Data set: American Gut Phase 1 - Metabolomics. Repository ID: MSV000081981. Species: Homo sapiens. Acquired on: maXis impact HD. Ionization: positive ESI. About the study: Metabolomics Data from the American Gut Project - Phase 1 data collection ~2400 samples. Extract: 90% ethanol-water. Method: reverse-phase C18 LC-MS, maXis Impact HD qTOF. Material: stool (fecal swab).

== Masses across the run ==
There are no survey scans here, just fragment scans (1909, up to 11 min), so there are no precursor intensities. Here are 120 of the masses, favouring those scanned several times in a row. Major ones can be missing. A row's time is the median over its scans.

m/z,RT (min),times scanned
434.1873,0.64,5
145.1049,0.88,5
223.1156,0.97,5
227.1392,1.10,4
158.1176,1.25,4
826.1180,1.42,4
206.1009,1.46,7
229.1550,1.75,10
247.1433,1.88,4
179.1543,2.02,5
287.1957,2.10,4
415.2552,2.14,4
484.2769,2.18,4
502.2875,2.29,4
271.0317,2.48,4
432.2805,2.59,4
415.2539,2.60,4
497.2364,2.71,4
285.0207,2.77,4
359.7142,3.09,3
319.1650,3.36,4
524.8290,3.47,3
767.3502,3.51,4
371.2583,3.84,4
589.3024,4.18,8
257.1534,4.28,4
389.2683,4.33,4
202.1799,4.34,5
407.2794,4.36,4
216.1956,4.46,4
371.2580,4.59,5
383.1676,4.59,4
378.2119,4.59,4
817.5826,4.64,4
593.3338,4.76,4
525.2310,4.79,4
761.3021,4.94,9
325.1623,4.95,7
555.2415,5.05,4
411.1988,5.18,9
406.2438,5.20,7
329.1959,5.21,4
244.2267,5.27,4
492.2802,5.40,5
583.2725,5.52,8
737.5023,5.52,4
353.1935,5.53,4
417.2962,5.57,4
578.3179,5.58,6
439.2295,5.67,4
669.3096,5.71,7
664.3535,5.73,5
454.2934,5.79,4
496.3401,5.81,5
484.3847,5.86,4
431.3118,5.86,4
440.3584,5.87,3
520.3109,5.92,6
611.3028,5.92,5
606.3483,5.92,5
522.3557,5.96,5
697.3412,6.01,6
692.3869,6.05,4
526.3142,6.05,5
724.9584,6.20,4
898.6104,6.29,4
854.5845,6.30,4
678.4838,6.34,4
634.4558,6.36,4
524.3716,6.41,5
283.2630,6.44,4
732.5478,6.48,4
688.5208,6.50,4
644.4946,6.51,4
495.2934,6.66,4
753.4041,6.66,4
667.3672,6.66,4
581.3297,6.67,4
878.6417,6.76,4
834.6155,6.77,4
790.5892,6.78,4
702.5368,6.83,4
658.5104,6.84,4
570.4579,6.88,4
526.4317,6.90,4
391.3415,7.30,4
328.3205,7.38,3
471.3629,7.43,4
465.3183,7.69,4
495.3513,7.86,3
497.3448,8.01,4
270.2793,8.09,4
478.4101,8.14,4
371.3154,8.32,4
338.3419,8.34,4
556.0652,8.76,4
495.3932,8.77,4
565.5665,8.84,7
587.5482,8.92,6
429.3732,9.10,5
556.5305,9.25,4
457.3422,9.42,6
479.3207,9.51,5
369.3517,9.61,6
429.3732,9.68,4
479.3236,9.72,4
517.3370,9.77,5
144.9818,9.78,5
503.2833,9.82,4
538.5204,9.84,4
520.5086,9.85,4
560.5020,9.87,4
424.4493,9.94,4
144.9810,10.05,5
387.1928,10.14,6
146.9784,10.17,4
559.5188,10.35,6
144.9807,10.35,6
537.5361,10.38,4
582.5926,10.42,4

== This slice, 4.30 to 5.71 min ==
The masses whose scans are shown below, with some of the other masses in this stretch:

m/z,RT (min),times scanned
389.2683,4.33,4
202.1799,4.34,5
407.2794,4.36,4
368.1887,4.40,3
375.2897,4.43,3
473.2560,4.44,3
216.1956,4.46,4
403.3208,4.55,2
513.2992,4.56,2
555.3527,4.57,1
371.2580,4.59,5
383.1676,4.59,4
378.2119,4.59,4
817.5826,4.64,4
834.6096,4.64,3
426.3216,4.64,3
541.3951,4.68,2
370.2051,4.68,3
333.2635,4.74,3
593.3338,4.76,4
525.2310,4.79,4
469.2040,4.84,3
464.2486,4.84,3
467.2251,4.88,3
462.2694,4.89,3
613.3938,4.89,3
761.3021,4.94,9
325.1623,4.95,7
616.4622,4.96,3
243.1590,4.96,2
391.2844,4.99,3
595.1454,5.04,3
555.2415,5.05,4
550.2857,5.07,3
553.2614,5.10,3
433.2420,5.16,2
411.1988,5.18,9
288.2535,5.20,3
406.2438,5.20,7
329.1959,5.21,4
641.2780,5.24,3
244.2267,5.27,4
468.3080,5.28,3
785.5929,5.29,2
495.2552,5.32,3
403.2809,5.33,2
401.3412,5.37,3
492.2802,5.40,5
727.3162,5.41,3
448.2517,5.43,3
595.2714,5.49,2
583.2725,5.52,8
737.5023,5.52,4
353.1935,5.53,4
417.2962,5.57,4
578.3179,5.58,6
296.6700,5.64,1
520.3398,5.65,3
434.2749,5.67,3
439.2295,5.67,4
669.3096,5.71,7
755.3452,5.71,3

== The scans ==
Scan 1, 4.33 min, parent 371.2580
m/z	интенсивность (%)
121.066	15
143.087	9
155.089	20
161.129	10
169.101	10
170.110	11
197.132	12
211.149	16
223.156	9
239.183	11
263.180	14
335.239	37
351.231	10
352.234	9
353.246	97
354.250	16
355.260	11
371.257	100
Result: Ion formula C24H35O3+; adduct and structure open.

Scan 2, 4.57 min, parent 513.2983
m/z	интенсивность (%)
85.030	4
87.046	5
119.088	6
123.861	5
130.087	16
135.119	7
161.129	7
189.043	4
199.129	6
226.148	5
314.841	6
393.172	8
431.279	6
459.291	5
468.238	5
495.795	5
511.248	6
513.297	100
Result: Not annotated.

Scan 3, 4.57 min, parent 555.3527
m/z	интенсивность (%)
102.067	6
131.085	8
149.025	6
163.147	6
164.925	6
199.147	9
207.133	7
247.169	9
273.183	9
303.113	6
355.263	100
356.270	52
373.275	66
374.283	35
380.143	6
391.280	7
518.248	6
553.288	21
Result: C30H51O9+; most likely C30H50O9 as [M+H]+. No structure assigned.

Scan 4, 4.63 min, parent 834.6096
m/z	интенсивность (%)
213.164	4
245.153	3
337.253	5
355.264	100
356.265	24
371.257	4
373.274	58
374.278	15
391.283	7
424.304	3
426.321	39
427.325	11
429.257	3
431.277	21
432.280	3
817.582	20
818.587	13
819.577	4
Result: Ion formula C48H84NO10+; adduct and structure open. (p = 0.97). Class: Steroids and steroid derivatives.
Annotated peaks: 818.587: C48H82O10+•; 817.582: C48H81O10+ (NH3 lost); 426.321: C24H44NO5+; 391.283: C24H39O4+; 373.274: C24H37O3+; 371.257: C24H35O3+; 355.264: C24H35O2+; 337.253: C24H33O+

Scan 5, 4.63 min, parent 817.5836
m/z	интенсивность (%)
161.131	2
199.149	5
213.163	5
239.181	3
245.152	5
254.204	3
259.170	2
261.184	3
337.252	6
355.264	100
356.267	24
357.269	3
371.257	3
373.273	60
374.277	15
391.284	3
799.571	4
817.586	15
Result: Ion formula C48H81O10+; adduct and structure open. (p = 1.00). Class: Steroids and steroid derivatives.
Annotated peaks: 817.586: C48H81O10+ (precursor); 799.571: C48H79O9+ (H2O lost); 373.273: C24H37O3+; 355.264: C24H35O2+; 337.252: C24H33O+; 213.163: C16H21+; 199.149: C15H19+

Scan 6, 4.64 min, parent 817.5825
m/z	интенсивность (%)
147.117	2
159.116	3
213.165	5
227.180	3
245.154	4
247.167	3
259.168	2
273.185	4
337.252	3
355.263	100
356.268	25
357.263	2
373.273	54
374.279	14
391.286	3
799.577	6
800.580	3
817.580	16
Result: Ion formula C48H81O10+; adduct and structure open. (p = 1.00). Class: Steroids and steroid derivatives.
Annotated peaks: 373.273: C24H37O3+; 355.263: C24H35O2+

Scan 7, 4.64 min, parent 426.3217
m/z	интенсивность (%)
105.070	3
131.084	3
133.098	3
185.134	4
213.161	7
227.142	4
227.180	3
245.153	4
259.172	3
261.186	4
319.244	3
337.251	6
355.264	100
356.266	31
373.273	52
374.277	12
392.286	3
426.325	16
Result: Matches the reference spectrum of cholic acid. Formula C24H40O5, ion [M+NH4]+, structure CC(CCC(=O)O)C1CCC2C3C(O)CC4CC(O)CCC4(C)C3CC(O)C12C. (Lipids and lipid-like molecules / Steroids and steroid derivatives).
Annotated peaks: 426.325: C24H44NO5+ (precursor); 373.273: C24H37O3+ (2 H2O + NH3 lost); 355.264: C24H35O2+; 227.180: C17H23+; 105.070: C8H9+

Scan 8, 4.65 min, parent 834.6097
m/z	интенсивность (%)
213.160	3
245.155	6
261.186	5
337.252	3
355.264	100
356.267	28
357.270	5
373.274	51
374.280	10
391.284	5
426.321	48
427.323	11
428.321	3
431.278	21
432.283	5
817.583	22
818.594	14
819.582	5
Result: Elutes with scan 7, and the two masses fit one molecule, C24H40O5, as [M+NH4]+ there and [2M+NH4]+ here. The ion is then C48H84NO10+.
Annotated peaks: 817.583: C48H81O10+ (NH3 lost); 431.278: C26H39O5+; 426.321: C24H44NO5+; 391.284: C24H39O4+; 373.274: C24H37O3+; 355.264: C24H35O2+

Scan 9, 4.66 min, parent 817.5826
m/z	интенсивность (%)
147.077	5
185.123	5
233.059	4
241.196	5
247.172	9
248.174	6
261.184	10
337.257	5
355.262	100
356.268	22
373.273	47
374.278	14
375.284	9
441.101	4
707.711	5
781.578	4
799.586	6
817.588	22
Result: Elutes with scan 7, and together they fit one molecule, C24H40O5, as [M+NH4]+ there and [2M+H]+ here. That would make the ion C48H81O10+.
Annotated peaks: 817.588: C48H81O10+ (precursor); 373.273: C24H37O3+; 355.262: C24H35O2+; 337.257: C17H37O6+; 261.184: C17H25O2+; 233.059: C16H9O2+

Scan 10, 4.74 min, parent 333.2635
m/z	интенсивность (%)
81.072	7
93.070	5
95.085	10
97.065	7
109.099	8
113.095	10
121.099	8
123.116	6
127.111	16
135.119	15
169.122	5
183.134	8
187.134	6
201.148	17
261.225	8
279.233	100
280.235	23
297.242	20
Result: C18H37O5+; most likely C18H36O5 as [M+H]+. No structure assigned. (p = 0.96). Class: Fatty Acyls.
Annotated peaks: 297.242: C18H33O3+ (2 H2O lost); 279.233: C18H31O2+ (3 H2O lost); 201.148: C11H21O3+; 169.122: C10H17O2+; 127.111: C8H15O+; 123.116: C9H15+; 113.095: C7H13O+; 97.065: C6H9O+; 95.085: C7H11+; 93.070: C7H9+
Possible structures for C18H36O5 [M+H]+ (probability): 10,11,12-trihydroxyoctadecanoic acid, CCCCCCC(O)C(O)C(O)CCCCCCCCC(=O)O, p=9%; 9,11,12-trihydroxyoctadecanoic acid, CCCCCCC(O)C(O)CC(O)CCCCCCCC(=O)O, p=4%; 9,10,12-trihydroxyoctadecanoic acid, CCCCCCC(O)CC(O)C(O)CCCCCCCC(=O)O, p=4%; Isophloionolic acid, O=C(O)CCCCCCCC(O)C(O)CCCCCCCCO, p=3%; something else, p=80%

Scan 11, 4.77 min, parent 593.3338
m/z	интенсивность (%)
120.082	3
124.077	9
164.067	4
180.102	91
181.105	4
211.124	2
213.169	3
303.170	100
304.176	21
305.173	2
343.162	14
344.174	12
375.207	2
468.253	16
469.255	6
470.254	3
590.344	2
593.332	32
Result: C33H45N4O6+; most likely C33H44N4O6 as [M+H]+. No structure assigned. (p = 0.96). Class: Tetrapyrroles and derivatives.
Annotated peaks: 593.332: C33H45N4O6+ (precursor); 468.253: C31H34NO3+; 344.174: C22H22N3O+; 343.162: C14H23N4O6+; 304.176: C14H26NO6+; 303.170: C17H23N2O3+; 180.102: C10H14NO2+; 164.067: C4H10N3O4+; 124.077: C7H10NO+
Possible structures for C33H44N4O6 [M+H]+ (probability): Urobilinogen, CCC1=C(C)C(Cc2[nH]c(Cc3[nH]c(CC4NC(=O)C(C)=C4CC)c(C)c3CCC(=O)O)c(CCC(=O)O)c2C)NC1=O, p=47%; CCC1=C(C)C(Cc2[nH]c(Cc3[nH]c(CC4NC(=O)C(CC)=C4C)c(C)c3CCC(=O)O)c(CCC(=O)O)c2C)NC1=O, p=14%; something else, p=39%

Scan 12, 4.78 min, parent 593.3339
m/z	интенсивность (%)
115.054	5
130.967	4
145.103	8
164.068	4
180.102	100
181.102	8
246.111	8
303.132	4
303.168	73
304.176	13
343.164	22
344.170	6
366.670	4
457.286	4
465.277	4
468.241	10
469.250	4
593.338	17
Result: C33H45N4O6+; most likely C33H44N4O6 as [M+H]+. No structure assigned. (p = 0.91). Class: Tetrapyrroles and derivatives.
Annotated peaks: 593.338: C33H45N4O6+ (precursor); 457.286: C30H37N2O2+; 343.164: C19H23N2O4+; 304.176: C14H26NO6+; 181.102: C14H13+; 180.102: C10H14NO2+; 115.054: C9H7+
Possible structures for C33H44N4O6 [M+H]+ (probability): Urobilinogen, CCC1=C(C)C(Cc2[nH]c(Cc3[nH]c(CC4NC(=O)C(C)=C4CC)c(C)c3CCC(=O)O)c(CCC(=O)O)c2C)NC1=O, p=47%; CCC1=C(C)C(Cc2[nH]c(Cc3[nH]c(CC4NC(=O)C(CC)=C4C)c(C)c3CCC(=O)O)c(CCC(=O)O)c2C)NC1=O, p=14%; something else, p=39%

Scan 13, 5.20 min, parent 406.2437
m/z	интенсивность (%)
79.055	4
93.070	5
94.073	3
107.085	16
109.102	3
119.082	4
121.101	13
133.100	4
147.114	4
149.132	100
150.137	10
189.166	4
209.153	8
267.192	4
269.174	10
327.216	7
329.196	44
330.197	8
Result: C19H36NO8+; most likely C19H32O8 as [M+NH4]+. No structure assigned. (p = 0.97). Class: Carboxylic acids and derivatives.
Annotated peaks: 329.196: C17H29O6+ (C2H7NO2 lost); 327.216: C18H31O5+ (CH5NO3 lost); 269.174: C15H25O4+; 209.153: C13H21O2+; 149.132: C11H17+; 121.101: C9H13+; 107.085: C8H11+; 93.070: C7H9+

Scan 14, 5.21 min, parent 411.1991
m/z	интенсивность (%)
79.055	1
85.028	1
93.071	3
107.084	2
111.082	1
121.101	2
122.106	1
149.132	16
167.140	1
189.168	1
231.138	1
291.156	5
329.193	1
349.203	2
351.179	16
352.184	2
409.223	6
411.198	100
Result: Appears at about the same time as scan 13, and together they fit one molecule, C19H32O8, as [M+NH4]+ there and [M+Na]+ here. So this ion is probably C19H32NaO8+.
Annotated peaks: 411.198: C19H32NaO8+ (precursor); 351.179: C17H28NaO6+ (C2H4O2 lost); 329.193: C15H30NaO6+ (C4H2O2 lost); 291.156: C15H24NaO4+; 167.140: C9H20NaO+; 149.132: C11H17+; 121.101: C9H13+; 85.028: C4H5O2+; 79.055: C6H7+

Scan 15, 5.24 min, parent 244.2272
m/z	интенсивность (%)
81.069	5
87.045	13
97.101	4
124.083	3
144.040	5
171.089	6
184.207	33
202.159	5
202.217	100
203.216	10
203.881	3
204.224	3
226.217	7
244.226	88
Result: C14H30NO2+; most likely C14H29NO2 as [M+H]+. No structure assigned. (p = 0.97). Class: Carboxylic acids and derivatives.
Annotated peaks: 244.226: C14H30NO2+ (precursor); 226.217: C14H28NO+ (H2O lost); 202.217: C12H28NO+ (C2H2O lost); 184.207: C12H26N+ (C2H4O2 lost); 87.045: C4H7O2+; 81.069: C6H9+
Possible structures for C14H29NO2 [M+H]+ (probability): CCCCCCCCCCN(CCO)C(C)=O (in silico), p=21%; something else, p=79%

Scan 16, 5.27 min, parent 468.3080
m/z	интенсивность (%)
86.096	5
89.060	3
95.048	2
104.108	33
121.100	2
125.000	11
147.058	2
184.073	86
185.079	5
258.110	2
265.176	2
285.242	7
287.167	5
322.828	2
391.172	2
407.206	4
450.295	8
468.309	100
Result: LPC 14:0, C22H46NO7P, [M+H]+; lysophosphatidylcholine by its class-specific fragments.
Annotated peaks: 468.309: C22H47NO7P+ (precursor); 285.242: C17H33O3+; 184.073: C5H15NO4P+; 125.000: C2H6O4P+; 86.096: C5H12N+

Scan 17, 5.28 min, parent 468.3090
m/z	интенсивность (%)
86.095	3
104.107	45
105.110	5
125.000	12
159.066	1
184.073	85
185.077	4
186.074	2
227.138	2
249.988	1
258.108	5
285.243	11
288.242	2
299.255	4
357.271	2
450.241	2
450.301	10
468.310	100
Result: Level 3: LPC 14:0 | C22H46NO7P | [M+H]+.
Annotated peaks: 468.310: C22H47NO7P+ (precursor); 285.243: C17H33O3+; 184.073: C5H15NO4P+; 125.000: C2H6O4P+; 104.107: C5H14NO+

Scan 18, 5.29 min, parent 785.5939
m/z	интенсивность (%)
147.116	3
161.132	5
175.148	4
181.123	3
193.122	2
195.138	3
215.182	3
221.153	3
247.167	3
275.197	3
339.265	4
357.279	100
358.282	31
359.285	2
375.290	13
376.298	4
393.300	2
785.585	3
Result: Ion formula C48H81O8+; adduct and structure open. (p = 1.00). Class: Steroids and steroid derivatives.
Annotated peaks: 785.585: C48H81O8+ (precursor); 375.290: C24H39O3+; 357.279: C24H37O2+; 175.148: C13H19+; 161.132: C12H17+

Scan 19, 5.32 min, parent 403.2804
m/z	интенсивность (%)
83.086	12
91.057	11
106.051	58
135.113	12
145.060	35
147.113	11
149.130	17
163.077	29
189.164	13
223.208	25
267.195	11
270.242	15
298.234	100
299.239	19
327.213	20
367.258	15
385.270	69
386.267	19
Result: Tentative composition C20H39N2O6+. (p = 0.50).
Annotated peaks: 385.270: C20H37N2O5+ (H2O lost); 367.258: C20H35N2O4+ (2 H2O lost); 270.242: C16H32NO2+; 267.195: C16H27O3+; 189.164: C14H21+; 147.113: C6H15N2O2+; 145.060: C5H9N2O3+; 135.113: C5H15N2O2+; 106.051: C3H8NO3+; 83.086: C6H11+
Possible structures for C20H38N2O6 [M+H]+ (probability): CCCCCCCCCCCCC(O)CC(=O)NCC(=O)NC(CO)C(=O)O (in silico), p=11%; something else, p=89%

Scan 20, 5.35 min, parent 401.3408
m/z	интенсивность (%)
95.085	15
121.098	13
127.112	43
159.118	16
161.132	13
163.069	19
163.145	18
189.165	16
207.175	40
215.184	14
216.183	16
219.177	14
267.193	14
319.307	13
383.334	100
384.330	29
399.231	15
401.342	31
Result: Tentative composition C27H45O2+. Much of the strong signal is not assigned to this ion.

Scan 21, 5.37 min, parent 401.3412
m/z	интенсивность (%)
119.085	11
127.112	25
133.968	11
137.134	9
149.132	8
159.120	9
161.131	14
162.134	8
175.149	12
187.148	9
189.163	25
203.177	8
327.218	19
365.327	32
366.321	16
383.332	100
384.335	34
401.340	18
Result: Ion formula C27H45O2+; adduct and structure open. (p = 1.00).
Annotated peaks: 401.340: C27H45O2+ (precursor); 383.332: C27H43O+ (H2O lost); 189.163: C14H21+; 187.148: C14H19+; 175.149: C13H19+; 149.132: C11H17+; 127.112: C8H15O+; 119.085: C9H11+

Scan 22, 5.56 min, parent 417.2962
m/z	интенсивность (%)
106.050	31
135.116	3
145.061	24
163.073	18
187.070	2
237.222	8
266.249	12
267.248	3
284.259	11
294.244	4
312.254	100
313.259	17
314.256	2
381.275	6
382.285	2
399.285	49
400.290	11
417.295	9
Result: C21H41N2O6+; most likely C21H40N2O6 as [M+H]+. No structure assigned. (p = 0.99). Class: Carboxylic acids and derivatives.
Annotated peaks: 417.295: C21H41N2O6+ (precursor); 399.285: C21H39N2O5+ (H2O lost); 381.275: C21H37N2O4+ (2 H2O lost); 312.254: C18H34NO3+; 284.259: C17H34NO2+; 237.222: C16H29O+; 145.061: C5H9N2O3+; 106.050: C3H8NO3+
Possible structures for C21H40N2O6 [M+H]+ (probability): CCCCCCCCCCCCCC(O)CC(=O)NCC(=O)NC(CO)C(=O)O (in silico), p=20%; CC(C)CCCCCCCCCCC(O)CC(=O)NCC(=O)NC(CO)C(=O)O (in silico), p=4%; something else, p=76%

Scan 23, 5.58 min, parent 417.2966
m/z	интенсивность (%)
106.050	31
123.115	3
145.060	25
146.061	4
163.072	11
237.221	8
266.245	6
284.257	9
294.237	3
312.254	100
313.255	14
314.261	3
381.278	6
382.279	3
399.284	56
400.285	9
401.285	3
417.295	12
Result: C21H41N2O6+; most likely C21H40N2O6 as [M+H]+. No structure assigned. (p = 0.98). Class: Carboxylic acids and derivatives.
Annotated peaks: 417.295: C21H41N2O6+ (precursor); 399.284: C21H39N2O5+ (H2O lost); 312.254: C18H34NO3+; 284.257: C17H34NO2+; 237.221: C16H29O+; 163.072: C5H11N2O4+; 145.060: C5H9N2O3+; 106.050: C3H8NO3+
Possible structures for C21H40N2O6 [M+H]+ (probability): CCCCCCCCCCCCCC(O)CC(=O)NCC(=O)NC(CO)C(=O)O (in silico), p=20%; CC(C)CCCCCCCCCCC(O)CC(=O)NCC(=O)NC(CO)C(=O)O (in silico), p=4%; something else, p=76%

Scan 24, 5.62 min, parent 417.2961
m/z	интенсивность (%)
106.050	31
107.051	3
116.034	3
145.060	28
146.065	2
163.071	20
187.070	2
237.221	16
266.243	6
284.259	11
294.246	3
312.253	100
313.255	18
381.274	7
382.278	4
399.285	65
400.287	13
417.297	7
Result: C21H41N2O6+; most likely C21H40N2O6 as [M+H]+. No structure assigned. (p = 0.99). Class: Carboxylic acids and derivatives.
Annotated peaks: 417.297: C21H41N2O6+ (precursor); 399.285: C21H39N2O5+ (H2O lost); 381.274: C21H37N2O4+ (2 H2O lost); 312.253: C18H34NO3+; 284.259: C17H34NO2+; 237.221: C16H29O+; 163.071: C5H11N2O4+; 106.050: C3H8NO3+
Possible structures for C21H40N2O6 [M+H]+ (probability): CCCCCCCCCCCCCC(O)CC(=O)NCC(=O)NC(CO)C(=O)O (in silico), p=20%; CC(C)CCCCCCCCCCC(O)CC(=O)NCC(=O)NC(CO)C(=O)O (in silico), p=4%; something else, p=76%

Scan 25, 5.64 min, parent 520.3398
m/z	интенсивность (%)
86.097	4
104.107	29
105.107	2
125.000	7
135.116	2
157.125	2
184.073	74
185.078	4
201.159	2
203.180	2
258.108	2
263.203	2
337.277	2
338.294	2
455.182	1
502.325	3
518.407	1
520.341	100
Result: LPC 18:2, C26H50NO7P, [M+H]+; lysophosphatidylcholine by its class-specific fragments. The chain is known only by its carbons and double bonds.
Annotated peaks: 520.341: C26H51NO7P+ (precursor); 184.073: C5H15NO4P+; 125.000: C2H6O4P+; 104.107: C5H14NO+; 86.097: C5H12N+

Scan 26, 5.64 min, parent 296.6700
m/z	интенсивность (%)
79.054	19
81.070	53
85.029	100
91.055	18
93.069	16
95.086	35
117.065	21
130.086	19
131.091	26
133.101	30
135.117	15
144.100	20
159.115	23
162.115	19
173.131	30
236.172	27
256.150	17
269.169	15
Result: Low-mass fragments fit 95.086 C7H11+, 93.069 C7H9+, 91.055 C7H7+, 81.070 C6H9+, 79.054 C6H7+. Possible markers: 91.055 (benzyl or tropylium).

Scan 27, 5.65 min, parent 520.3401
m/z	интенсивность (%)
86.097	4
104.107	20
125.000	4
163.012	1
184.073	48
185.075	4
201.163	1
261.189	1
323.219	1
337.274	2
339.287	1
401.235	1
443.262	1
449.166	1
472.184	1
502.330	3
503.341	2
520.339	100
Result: Level 3: LPC 18:2 | C26H50NO7P | [M+H]+.
Annotated peaks: 520.339: C26H51NO7P+ (precursor); 502.330: C26H49NO6P+ (H2O lost); 337.274: C21H37O3+; 184.073: C5H15NO4P+; 125.000: C2H6O4P+; 104.107: C5H14NO+; 86.097: C5H12N+

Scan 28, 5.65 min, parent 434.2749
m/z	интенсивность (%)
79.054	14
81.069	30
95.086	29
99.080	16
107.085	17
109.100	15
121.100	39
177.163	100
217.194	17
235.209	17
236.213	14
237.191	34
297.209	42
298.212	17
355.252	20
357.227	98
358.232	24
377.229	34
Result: Ion formula C21H40NO8+; adduct and structure open. (p = 1.00). Class: Carboxylic acids and derivatives.
Annotated peaks: 357.227: C19H33O6+ (C2H7NO2 lost); 297.209: C20H27NO+•; 217.194: C16H25+; 177.163: C13H21+; 109.100: C8H13+; 107.085: C8H11+; 99.080: C6H11O+; 95.086: C7H11+; 81.069: C6H9+; 79.054: C6H7+

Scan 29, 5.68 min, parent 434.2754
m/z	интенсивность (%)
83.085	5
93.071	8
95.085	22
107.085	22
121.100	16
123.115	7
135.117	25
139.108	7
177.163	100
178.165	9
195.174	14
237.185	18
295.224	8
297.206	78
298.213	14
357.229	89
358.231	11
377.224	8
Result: C21H40NO8+; most likely C21H36O8 as [M+NH4]+. No structure assigned. (p = 0.98). Class: Carboxylic acids and derivatives.
Annotated peaks: 297.206: C17H29O4+; 237.185: C15H25O2+; 195.174: C13H23O+; 177.163: C13H21+; 135.117: C10H15+; 107.085: C8H11+; 95.085: C7H11+; 93.071: C7H9+; 83.085: C6H11+
Possible structures for C21H36O8 [M+NH4]+ (probability): [7-acetyloxy-4,4-bis(3-acetyloxypropyl)heptyl] acetate, CC(=O)OCCCC(CCCOC(C)=O)(CCCOC(C)=O)CCCOC(C)=O, p=8%; [(2S,3S,4R)-2,3,4-triacetyloxytridecyl] acetate, CCCCCCCCCC(OC(C)=O)C(OC(C)=O)C(COC(C)=O)OC(C)=O, p=5%; something else, p=87%

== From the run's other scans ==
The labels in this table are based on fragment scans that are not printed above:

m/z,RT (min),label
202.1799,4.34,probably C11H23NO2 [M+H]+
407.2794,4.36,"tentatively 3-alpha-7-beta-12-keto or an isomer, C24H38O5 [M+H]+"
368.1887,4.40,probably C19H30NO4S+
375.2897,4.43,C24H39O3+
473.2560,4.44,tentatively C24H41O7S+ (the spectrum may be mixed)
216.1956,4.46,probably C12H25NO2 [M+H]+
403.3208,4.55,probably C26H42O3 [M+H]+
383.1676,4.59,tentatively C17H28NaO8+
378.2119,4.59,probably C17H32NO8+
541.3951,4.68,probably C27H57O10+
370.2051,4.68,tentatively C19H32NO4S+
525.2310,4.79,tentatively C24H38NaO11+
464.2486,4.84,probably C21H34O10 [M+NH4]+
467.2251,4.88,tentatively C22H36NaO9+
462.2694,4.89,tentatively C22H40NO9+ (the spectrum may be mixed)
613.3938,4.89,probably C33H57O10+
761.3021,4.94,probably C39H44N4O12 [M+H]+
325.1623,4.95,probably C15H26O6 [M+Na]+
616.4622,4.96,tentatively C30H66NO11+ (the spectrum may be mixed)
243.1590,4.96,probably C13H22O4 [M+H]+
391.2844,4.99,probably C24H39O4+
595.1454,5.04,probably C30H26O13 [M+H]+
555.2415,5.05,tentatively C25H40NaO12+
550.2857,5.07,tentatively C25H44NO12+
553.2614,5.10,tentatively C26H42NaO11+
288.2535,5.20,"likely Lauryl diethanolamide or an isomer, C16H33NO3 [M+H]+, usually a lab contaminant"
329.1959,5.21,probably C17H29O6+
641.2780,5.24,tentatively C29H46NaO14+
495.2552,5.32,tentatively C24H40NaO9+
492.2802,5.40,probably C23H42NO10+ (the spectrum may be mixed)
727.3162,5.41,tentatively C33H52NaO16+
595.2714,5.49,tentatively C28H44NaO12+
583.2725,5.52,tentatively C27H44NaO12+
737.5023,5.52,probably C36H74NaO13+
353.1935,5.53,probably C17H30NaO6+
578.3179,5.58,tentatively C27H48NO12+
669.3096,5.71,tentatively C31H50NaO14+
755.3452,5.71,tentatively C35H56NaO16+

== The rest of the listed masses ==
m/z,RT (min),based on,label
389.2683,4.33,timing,probably [M+H-H2O]+ of the molecule that gives 407.2794 (tentatively 3-alpha-7-beta-12-keto or an isomer)
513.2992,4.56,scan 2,no label
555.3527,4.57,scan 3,probably C30H50O9 [M+H]+
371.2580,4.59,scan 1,probably C24H35O3+
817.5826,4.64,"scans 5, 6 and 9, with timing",probably [2M+H]+ of the molecule that gives 426.3216 (putatively cholic acid)
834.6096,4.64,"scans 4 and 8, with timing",probably [2M+NH4]+ of the molecule that gives 426.3216 (putatively cholic acid)
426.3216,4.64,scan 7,"putatively cholic acid, C24H40O5 [M+NH4]+"
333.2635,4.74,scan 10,probably C18H36O5 [M+H]+
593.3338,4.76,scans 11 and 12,probably C33H44N4O6 [M+H]+
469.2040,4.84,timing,probably [M+Na]+ of the molecule that gives 464.2486 (C21H34O10)
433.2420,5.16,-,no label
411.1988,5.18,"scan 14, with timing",probably [M+Na]+ of the molecule that gives 406.2438 (C19H32O8)
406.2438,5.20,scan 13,probably C19H32O8 [M+NH4]+
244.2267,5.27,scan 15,probably C14H29NO2 [M+H]+
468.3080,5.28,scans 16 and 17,"LPC 14:0, C22H46NO7P [M+H]+"
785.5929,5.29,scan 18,C48H81O8+
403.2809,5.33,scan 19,tentatively C20H39N2O6+
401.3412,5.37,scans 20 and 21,tentatively C27H45O2+ (the spectrum may be mixed)
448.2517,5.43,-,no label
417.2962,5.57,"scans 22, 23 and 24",probably C21H40N2O6 [M+H]+
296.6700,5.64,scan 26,no label
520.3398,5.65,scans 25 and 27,"LPC 18:2, C26H50NO7P [M+H]+"
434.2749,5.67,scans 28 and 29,probably C21H36O8 [M+NH4]+
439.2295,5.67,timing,probably [M+Na]+ of the molecule that gives 434.2749 (C21H36O8)

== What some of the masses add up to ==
- At 4.36 min, 2 masses probably come from one molecule, tentatively 3-alpha-7-beta-12-keto or an isomer (C24H38O5): 407.2794 [M+H]+ and 389.2683 [M+H-H2O]+.
- At 4.64 min, 3 masses probably come from one molecule, putatively cholic acid (C24H40O5): 426.3216 [M+NH4]+, 817.5826 [2M+H]+ and 834.6096 [2M+NH4]+.
- At 4.84 min, 2 masses probably come from one molecule, C21H34O10: 464.2486 [M+NH4]+ and 469.2040 [M+Na]+.
- At 5.20 min, 2 masses probably come from one molecule, C19H32O8: 406.2438 [M+NH4]+ and 411.1988 [M+Na]+.
- At 5.67 min, 2 masses probably come from one molecule, C21H36O8: 434.2749 [M+NH4]+ and 439.2295 [M+Na]+.